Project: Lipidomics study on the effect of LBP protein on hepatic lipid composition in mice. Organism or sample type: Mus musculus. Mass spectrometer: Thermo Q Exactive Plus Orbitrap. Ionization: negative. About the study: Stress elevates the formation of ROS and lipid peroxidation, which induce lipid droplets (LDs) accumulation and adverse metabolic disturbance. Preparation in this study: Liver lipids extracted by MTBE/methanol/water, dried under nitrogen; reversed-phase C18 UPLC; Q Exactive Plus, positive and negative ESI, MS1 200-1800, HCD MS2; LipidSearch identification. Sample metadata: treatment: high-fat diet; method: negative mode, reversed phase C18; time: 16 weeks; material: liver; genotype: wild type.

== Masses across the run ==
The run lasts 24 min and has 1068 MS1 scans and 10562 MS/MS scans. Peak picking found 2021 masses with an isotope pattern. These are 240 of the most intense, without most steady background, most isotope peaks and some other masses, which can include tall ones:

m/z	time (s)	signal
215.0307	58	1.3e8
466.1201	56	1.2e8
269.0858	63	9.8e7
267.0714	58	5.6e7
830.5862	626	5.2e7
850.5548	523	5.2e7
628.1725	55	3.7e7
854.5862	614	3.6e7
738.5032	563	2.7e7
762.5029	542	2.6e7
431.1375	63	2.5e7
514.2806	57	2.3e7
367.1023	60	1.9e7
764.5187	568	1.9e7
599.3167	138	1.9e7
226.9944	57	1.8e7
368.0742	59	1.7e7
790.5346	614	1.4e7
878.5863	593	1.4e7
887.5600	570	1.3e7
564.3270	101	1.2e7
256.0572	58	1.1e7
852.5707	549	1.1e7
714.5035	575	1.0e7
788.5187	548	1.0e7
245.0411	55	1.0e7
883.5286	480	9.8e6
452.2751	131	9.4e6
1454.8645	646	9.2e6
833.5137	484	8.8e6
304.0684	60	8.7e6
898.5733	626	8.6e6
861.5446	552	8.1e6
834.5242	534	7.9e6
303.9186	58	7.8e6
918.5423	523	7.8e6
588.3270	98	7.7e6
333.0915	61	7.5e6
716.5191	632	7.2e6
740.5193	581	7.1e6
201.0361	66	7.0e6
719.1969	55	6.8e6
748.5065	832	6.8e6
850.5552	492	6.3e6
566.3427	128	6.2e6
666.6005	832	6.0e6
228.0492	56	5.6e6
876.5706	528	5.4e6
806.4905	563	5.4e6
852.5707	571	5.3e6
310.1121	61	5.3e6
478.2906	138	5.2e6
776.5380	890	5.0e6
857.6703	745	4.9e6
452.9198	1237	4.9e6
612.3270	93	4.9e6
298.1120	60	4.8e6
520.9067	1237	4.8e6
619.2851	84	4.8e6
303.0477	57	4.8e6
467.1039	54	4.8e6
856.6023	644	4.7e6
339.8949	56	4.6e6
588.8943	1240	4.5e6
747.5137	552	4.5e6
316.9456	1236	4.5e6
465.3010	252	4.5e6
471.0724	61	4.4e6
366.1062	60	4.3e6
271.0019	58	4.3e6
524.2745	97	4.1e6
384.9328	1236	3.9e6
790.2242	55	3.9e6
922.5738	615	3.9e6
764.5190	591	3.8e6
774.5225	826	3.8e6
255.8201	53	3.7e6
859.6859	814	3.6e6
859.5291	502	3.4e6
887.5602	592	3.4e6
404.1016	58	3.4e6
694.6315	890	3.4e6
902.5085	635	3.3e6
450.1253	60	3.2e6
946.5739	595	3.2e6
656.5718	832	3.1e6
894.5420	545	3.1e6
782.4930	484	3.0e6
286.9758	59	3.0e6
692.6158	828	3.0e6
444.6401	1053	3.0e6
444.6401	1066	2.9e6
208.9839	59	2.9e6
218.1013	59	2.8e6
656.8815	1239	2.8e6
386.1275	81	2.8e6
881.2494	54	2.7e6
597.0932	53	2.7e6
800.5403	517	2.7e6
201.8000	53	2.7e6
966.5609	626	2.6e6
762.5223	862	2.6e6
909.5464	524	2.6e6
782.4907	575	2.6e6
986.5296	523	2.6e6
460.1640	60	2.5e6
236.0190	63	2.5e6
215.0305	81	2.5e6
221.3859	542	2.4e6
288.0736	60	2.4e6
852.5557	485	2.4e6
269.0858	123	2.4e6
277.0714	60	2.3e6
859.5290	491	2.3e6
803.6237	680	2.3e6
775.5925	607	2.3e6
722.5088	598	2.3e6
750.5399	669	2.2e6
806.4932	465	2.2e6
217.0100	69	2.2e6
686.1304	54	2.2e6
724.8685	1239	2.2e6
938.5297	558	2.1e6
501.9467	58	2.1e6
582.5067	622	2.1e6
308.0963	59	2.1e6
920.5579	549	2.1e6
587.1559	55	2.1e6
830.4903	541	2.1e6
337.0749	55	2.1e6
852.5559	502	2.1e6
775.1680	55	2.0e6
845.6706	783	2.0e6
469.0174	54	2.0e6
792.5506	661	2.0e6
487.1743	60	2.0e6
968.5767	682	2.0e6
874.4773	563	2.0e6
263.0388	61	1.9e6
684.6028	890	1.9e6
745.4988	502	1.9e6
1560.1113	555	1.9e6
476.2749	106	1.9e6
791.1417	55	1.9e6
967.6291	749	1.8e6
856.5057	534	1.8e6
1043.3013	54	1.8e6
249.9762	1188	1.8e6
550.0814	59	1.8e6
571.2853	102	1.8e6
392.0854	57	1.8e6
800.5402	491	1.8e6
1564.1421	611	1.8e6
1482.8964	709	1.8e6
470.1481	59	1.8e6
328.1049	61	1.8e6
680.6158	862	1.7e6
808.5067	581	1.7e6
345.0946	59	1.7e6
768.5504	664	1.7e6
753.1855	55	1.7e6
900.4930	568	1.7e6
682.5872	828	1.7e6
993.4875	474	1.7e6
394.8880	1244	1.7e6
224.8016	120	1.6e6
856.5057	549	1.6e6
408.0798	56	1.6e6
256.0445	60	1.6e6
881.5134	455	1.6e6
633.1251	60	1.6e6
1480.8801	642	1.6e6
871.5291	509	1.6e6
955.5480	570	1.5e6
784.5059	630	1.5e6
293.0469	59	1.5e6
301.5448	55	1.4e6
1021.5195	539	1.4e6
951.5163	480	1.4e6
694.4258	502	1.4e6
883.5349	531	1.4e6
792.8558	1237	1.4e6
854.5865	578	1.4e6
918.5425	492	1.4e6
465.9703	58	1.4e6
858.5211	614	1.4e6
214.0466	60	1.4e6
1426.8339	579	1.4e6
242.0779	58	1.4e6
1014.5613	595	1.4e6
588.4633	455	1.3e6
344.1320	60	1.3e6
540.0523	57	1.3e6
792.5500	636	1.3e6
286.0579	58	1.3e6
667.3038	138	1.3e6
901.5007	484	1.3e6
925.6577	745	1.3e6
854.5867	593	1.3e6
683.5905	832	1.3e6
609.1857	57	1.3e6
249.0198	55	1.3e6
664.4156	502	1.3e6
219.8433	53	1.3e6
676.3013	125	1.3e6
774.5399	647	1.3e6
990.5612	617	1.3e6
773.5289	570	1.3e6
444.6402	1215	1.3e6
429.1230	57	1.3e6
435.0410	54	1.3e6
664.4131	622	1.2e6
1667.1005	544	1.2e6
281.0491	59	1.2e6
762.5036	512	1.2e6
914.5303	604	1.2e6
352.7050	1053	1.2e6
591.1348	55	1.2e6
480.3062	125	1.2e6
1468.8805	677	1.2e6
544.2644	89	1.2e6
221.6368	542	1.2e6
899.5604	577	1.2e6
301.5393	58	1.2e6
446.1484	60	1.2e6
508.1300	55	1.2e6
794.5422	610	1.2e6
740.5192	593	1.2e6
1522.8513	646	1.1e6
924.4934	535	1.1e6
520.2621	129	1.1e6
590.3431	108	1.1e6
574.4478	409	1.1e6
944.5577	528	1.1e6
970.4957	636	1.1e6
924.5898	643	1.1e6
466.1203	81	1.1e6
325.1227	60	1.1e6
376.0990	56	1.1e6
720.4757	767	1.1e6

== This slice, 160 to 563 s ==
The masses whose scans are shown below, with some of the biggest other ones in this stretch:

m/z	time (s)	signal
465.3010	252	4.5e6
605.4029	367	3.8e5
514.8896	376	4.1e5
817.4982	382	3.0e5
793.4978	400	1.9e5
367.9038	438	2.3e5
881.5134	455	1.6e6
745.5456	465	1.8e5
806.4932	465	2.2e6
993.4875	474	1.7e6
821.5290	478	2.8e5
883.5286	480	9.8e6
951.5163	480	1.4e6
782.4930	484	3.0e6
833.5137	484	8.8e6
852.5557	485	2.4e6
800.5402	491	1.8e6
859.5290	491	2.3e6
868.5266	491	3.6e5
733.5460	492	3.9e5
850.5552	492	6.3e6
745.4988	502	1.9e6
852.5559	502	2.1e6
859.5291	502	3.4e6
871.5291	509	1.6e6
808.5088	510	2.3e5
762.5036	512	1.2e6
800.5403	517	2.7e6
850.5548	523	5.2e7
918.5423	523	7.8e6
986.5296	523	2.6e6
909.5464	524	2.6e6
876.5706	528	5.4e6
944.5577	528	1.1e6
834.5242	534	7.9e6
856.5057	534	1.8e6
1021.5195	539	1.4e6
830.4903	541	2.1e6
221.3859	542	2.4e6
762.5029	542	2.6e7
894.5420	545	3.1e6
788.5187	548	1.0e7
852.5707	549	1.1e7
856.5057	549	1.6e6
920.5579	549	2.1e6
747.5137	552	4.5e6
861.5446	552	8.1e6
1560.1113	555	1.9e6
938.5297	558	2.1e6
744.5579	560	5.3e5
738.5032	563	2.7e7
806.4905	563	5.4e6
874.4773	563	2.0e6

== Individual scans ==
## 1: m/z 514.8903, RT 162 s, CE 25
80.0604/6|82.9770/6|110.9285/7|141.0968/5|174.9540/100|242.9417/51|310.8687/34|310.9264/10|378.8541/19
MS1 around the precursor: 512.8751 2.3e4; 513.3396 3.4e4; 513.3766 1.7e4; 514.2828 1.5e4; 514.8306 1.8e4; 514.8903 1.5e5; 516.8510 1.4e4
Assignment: Likely inorganic or metal-containing ion.

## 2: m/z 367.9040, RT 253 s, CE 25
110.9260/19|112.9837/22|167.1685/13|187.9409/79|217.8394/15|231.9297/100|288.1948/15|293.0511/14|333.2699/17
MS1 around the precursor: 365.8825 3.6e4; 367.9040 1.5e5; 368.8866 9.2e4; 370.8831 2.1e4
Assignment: Likely inorganic or metal-containing ion.

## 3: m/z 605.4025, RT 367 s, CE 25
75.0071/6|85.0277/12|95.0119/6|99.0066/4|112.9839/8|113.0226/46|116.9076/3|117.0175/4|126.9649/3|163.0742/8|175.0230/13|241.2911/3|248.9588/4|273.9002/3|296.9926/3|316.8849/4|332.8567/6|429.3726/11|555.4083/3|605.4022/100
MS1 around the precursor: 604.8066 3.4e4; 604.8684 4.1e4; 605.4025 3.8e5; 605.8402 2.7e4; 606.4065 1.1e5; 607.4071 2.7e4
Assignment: Ion formula C35H57O8-; adduct and structure open.
Annotated peaks: m/z 605.4022 precursor; m/z 175.0230 C6H7O6-; m/z 163.0742 C10H11O2-; m/z 117.0175 C4H5O4-; m/z 113.0226 C5H5O3-

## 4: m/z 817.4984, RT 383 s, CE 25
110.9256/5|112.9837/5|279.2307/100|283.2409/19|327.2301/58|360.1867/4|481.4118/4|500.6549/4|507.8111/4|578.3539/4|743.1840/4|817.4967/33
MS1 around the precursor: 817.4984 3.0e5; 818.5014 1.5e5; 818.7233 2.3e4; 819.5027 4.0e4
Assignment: Ion C46H74O10P-, likely [M-H]- of C46H75O10P; structure open. Class: Glycerophospholipids.
Annotated peaks: m/z 817.4967 precursor; m/z 327.2301 C22H31O2-; m/z 283.2409 C21H31-; m/z 279.2307 C18H31O2-

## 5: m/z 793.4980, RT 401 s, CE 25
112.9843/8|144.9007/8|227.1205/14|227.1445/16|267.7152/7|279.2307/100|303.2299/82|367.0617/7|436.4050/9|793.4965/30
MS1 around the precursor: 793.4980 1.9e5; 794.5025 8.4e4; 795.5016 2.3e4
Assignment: Best ion formula, uncertain: C44H74O10P-.
Annotated peaks: m/z 793.4965 precursor; m/z 303.2299 C20H31O2-; m/z 279.2307 C18H31O2-

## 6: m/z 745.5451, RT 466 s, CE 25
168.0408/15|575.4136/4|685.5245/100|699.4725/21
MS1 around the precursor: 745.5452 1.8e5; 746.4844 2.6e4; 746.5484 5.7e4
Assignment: Lipid SM 34:2;O2 (C39H77N2O6P, [M+HCOO]-); chains and positions are not fixed.
Annotated peaks: m/z 685.5245 C38H74N2O6P- (C2H4O2 lost); m/z 575.4136 C30H60N2O6P- (C10H18O2 lost); m/z 168.0408 C4H11NO4P-

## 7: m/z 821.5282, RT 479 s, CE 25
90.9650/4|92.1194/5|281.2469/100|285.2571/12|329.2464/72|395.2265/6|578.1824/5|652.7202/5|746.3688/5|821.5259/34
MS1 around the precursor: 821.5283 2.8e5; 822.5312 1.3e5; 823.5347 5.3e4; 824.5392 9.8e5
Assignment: Ion formula C46H78O10P-; adduct and structure open. Class: Glycerophospholipids.
Annotated peaks: m/z 821.5259 precursor; m/z 329.2464 C22H33O2-; m/z 285.2571 C21H33-; m/z 281.2469 C18H33O2-

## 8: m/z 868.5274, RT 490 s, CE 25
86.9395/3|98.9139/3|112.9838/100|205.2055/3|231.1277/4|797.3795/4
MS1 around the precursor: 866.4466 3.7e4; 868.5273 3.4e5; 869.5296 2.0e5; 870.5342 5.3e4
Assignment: Ion formula C44H80NNaO12P-; adduct and structure open. This ion alone may not settle the call.
Annotated peaks: m/z 112.9838 C2H2NaO4-

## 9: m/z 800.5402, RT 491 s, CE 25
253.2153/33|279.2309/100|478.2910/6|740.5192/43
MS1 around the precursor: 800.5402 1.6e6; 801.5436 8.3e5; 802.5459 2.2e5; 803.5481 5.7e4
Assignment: Level 3: PC 16:1_18:2 | C42H78NO8P | [M+HCOO]-.
Annotated peaks: m/z 740.5192 C41H75NO8P- (C2H4O2 lost); m/z 478.2910 C23H45NO7P-; m/z 279.2309 C18H31O2-; m/z 253.2153 C16H29O2-

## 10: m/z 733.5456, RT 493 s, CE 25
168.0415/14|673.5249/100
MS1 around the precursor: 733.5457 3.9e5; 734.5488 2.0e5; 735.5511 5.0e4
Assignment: Fragments are those of a sphingomyelin. Mass fits SM 33:1;O2, C38H77N2O6P, as [M+HCOO]-.
Annotated peaks: m/z 673.5249 C37H74N2O6P- (C2H4O2 lost); m/z 168.0415 C4H11NO4P-

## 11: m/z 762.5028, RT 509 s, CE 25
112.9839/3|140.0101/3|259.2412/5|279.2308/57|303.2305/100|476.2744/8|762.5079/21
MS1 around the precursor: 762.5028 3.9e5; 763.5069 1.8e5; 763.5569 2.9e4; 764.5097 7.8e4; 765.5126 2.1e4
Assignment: Lipid: PE 18:2_20:4 (C43H74NO8P, [M-H]-).
Annotated peaks: m/z 762.5079 precursor; m/z 476.2744 C23H43NO7P-; m/z 303.2305 C20H31O2-; m/z 279.2308 C18H31O2-; m/z 259.2412 C19H31-

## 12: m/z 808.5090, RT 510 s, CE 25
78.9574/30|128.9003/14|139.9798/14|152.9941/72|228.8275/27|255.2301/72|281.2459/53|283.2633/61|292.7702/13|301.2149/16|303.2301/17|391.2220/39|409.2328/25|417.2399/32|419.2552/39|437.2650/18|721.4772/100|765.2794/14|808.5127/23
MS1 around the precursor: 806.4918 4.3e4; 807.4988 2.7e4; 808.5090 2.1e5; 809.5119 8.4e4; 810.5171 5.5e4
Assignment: Comes out with scan 11, and together they fit one molecule, C43H74NO8P, as [M-H]- there and [M+HCOO]- here. Without that clue: Lipid: PS 38:5 (C44H76NO10P, [M-H]-).
Annotated peaks: m/z 808.5127 precursor; m/z 721.4772 C41H70O8P- (C3H5NO2 lost); m/z 419.2552 C28H35O3-; m/z 417.2399 C28H33O3-; m/z 409.2328 C19H38O7P-; m/z 391.2220 C19H36O6P-; m/z 303.2301 C20H31O2-; m/z 301.2149 C20H29O2-; m/z 281.2459 C18H33O2-; m/z 255.2301 C16H31O2-; m/z 152.9941 C3H6O5P-; m/z 78.9574 O3P-

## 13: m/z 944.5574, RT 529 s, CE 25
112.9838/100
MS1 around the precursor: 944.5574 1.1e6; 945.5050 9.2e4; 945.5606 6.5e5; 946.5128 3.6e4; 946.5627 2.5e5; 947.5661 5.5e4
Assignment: Ion formula C50H84NNaO12P-; adduct and structure open. This ion alone may not settle the call.
Annotated peaks: m/z 112.9838 C2H2NaO4-

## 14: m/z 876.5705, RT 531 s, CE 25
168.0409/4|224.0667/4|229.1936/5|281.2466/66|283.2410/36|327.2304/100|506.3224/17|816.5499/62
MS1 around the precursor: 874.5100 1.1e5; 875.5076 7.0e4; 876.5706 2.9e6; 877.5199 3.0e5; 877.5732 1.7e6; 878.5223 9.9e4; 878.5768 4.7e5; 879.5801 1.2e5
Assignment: Fragments are those of a phosphatidylcholine. Mass fits PC 18:1_22:6, C48H82NO8P, as [M+HCOO]-.
Annotated peaks: m/z 816.5499 C47H79NO8P- (C2H4O2 lost); m/z 327.2304 C22H31O2-; m/z 283.2410 C21H31-; m/z 281.2466 C18H33O2-; m/z 229.1936 C17H25-; m/z 168.0409 C4H11NO4P-

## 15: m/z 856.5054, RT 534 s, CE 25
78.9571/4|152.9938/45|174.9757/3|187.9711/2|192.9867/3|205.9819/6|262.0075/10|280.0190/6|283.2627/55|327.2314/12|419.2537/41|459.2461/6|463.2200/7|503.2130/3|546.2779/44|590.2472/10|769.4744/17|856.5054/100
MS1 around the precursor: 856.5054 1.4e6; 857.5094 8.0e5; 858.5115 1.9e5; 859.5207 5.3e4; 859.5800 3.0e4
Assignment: Ion formula C46H76NNaO10P-; adduct and structure open. Class: Glycerophospholipids. This ion alone may not settle the call.
Annotated peaks: m/z 856.5054 precursor; m/z 503.2130 C25H37NaO7P-; m/z 463.2200 C23H37NaO6P-; m/z 459.2461 C21H41NaO7P-; m/z 283.2627 C18H35O2-; m/z 280.0190 C6H12NNaO8P-; m/z 262.0075 C6H10NNaO7P-; m/z 205.9819 C3H6NNaO6P-; m/z 192.9867 C3H7NaO6P-; m/z 187.9711 C3H4NNaO5P-; m/z 174.9757 C3H5NaO5P-

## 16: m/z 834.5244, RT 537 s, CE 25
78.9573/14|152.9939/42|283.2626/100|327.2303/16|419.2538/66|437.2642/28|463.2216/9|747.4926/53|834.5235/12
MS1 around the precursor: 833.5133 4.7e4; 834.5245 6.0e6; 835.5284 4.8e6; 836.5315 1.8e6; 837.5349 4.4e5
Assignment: The fragments point to phosphatidylserine: PS 18:0_22:6, C46H78NO10P, [M-H]-.
Annotated peaks: m/z 834.5235 precursor; m/z 747.4926 C43H72O8P- (C3H5NO2 lost); m/z 463.2216 C25H36O6P-; m/z 437.2642 C21H42O7P-; m/z 419.2538 C21H40O6P-; m/z 327.2303 C22H31O2-; m/z 283.2626 C18H35O2-; m/z 152.9939 C3H6O5P-

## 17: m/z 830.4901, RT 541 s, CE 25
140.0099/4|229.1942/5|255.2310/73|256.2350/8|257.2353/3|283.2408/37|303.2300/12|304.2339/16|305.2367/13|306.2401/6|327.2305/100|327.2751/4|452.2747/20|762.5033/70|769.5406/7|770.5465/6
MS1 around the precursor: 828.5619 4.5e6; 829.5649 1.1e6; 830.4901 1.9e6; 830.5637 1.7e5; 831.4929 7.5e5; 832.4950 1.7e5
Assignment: Lipid PE 38:6 (C43H74NO8P, [M-H+HCOONa]-); chains and positions are not fixed. This ion alone may not settle the call.
Annotated peaks: m/z 762.5033 C43H73NO8P- (CHNaO2 lost); m/z 327.2305 C22H31O2-; m/z 303.2300 C20H31O2-; m/z 283.2408 C21H31-; m/z 255.2310 C16H31O2-; m/z 229.1942 C17H25-

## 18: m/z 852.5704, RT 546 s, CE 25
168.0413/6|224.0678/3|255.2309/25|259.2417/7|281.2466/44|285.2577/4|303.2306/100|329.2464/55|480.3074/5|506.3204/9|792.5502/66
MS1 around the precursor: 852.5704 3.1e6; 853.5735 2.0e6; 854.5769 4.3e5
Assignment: Level 3: PC 38:5 | C46H82NO8P | [M+HCOO]-.
Annotated peaks: m/z 792.5502 C45H79NO8P- (C2H4O2 lost); m/z 506.3204 C25H49NO7P-; m/z 329.2464 C22H33O2-; m/z 303.2306 C20H31O2-; m/z 281.2466 C18H33O2-; m/z 259.2417 C19H31-; m/z 255.2309 C16H31O2-; m/z 168.0413 C4H11NO4P-

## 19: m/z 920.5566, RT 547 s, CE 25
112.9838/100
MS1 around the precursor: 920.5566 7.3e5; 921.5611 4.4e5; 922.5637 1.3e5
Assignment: Appears at about the same time as scan 18, and together they fit one molecule, C46H82NO8P, as [M+HCOO]- there and [M+HCOO+HCOONa]- here. So this ion is probably C48H84NNaO12P-.
Annotated peaks: m/z 112.9838 C2H2NaO4-

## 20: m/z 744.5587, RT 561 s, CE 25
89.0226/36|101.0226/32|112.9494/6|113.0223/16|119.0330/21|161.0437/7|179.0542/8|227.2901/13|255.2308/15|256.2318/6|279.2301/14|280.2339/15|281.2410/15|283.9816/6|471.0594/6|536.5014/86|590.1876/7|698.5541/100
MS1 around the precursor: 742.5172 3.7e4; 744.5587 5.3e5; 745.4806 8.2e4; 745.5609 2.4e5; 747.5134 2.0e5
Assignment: Ion formula C41H78NO10-; adduct and structure open.
Annotated peaks: m/z 698.5541 C40H76NO8- (CH2O2 lost); m/z 536.5014 C34H66NO3-; m/z 279.2301 C18H31O2-; m/z 255.2308 C16H31O2-; m/z 179.0542 C6H11O6-; m/z 161.0437 C6H9O5-

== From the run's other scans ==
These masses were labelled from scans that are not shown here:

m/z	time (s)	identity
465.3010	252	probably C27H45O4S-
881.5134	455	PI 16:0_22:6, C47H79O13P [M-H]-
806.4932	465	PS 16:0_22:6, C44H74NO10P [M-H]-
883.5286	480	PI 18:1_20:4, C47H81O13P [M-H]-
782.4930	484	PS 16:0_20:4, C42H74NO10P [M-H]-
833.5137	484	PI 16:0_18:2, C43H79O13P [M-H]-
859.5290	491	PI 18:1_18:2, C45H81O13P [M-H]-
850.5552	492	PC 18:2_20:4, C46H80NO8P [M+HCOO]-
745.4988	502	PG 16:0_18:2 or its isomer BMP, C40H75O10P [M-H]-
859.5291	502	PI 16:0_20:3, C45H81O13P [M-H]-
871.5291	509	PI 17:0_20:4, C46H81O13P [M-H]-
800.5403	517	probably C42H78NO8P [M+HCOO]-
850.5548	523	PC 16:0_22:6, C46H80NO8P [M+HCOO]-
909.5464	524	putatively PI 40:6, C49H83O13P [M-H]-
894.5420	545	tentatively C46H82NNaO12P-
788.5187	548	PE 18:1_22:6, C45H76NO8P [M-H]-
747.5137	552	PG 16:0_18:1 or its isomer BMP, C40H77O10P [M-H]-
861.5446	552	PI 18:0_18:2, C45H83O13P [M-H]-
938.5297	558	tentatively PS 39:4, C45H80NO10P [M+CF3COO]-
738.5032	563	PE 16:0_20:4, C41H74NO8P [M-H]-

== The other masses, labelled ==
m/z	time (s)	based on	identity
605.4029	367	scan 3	C35H57O8-
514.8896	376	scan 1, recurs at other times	probably an inorganic or metal-containing ion (perhaps background, or a peak's tail)
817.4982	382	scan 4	probably C46H75O10P [M-H]-
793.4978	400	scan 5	tentatively C44H74O10P-
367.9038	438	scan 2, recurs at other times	probably an inorganic or metal-containing ion (perhaps background, or a peak's tail)
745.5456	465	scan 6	SM 34:2;O2, C39H77N2O6P [M+HCOO]-
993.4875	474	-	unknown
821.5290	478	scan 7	C46H78O10P-
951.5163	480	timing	probably [M-H+HCOONa]- of the molecule that gives 883.5286 (PI 18:1_20:4)
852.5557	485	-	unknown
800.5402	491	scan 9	PC 16:1_18:2, C42H78NO8P [M+HCOO]-
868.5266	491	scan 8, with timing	probably [M+HCOO+HCOONa]- of the molecule that gives 800.5402 (PC 16:1_18:2)
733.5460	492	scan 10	SM 33:1;O2, C38H77N2O6P [M+HCOO]-
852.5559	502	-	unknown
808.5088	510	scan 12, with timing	PS 38:5, C44H76NO10P [M-H]-, though it may just be [M+HCOO]- of the molecule that gives 762.5036 (PE 18:2_20:4)
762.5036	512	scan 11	PE 18:2_20:4, C43H74NO8P [M-H]-
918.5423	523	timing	probably [M+HCOO+HCOONa]- of the molecule that gives 850.5548 (PC 16:0_22:6)
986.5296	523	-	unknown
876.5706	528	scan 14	PC 18:1_22:6, C48H82NO8P [M+HCOO]-
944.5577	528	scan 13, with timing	probably [M+HCOO+HCOONa]- of the molecule that gives 876.5706 (PC 18:1_22:6)
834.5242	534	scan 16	PS 18:0_22:6, C46H78NO10P [M-H]-
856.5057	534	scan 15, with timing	probably [M+Na-2H]- of the molecule that gives 834.5242 (PS 18:0_22:6)
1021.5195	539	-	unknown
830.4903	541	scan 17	likely PE 38:6, C43H74NO8P [M-H+HCOONa]-
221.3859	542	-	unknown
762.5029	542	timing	probably [M-H]- of the molecule that gives 830.4903 (likely PE 38:6)
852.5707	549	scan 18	PC 38:5, C46H82NO8P [M+HCOO]-
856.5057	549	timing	probably [M-H+HCOONa]- of the molecule that gives 788.5187 (PE 18:1_22:6)
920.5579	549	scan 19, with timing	probably [M+HCOO+HCOONa]- of the molecule that gives 852.5707 (PC 38:5)
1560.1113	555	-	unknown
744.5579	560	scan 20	C41H78NO10-
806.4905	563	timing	probably [M-H+HCOONa]- of the molecule that gives 738.5032 (PE 16:0_20:4)
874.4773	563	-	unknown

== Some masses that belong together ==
- At 480 s, 2 masses probably come from one molecule, PI 18:1_20:4 (C47H81O13P): 883.5286 [M-H]- and 951.5163 [M-H+HCOONa]-.
- At 491 s, 2 masses probably come from one molecule, PC 16:1_18:2 (C42H78NO8P): 800.5402 [M+HCOO]- and 868.5266 [M+HCOO+HCOONa]-.
- At 523 s, 2 masses probably come from one molecule, PC 16:0_22:6 (C46H80NO8P): 850.5548 [M+HCOO]- and 918.5423 [M+HCOO+HCOONa]-.
- At 528 s, 2 masses probably come from one molecule, PC 18:1_22:6 (C48H82NO8P): 876.5706 [M+HCOO]- and 944.5577 [M+HCOO+HCOONa]-.
- At 534 s, 2 masses probably come from one molecule, PS 18:0_22:6 (C46H78NO10P): 834.5242 [M-H]- and 856.5057 [M+Na-2H]-.
- At 541 s, 2 masses probably come from one molecule, likely PE 38:6 (C43H74NO8P): 830.4903 [M-H+HCOONa]- and 762.5029 [M-H]-.
- At 548 s, 2 masses probably come from one molecule, PE 18:1_22:6 (C45H76NO8P): 788.5187 [M-H]- and 856.5057 [M-H+HCOONa]-.
- At 549 s, 2 masses probably come from one molecule, PC 38:5 (C46H82NO8P): 852.5707 [M+HCOO]- and 920.5579 [M+HCOO+HCOONa]-.
- At 563 s, 2 masses probably come from one molecule, PE 16:0_20:4 (C41H74NO8P): 738.5032 [M-H]- and 806.4905 [M-H+HCOONa]-.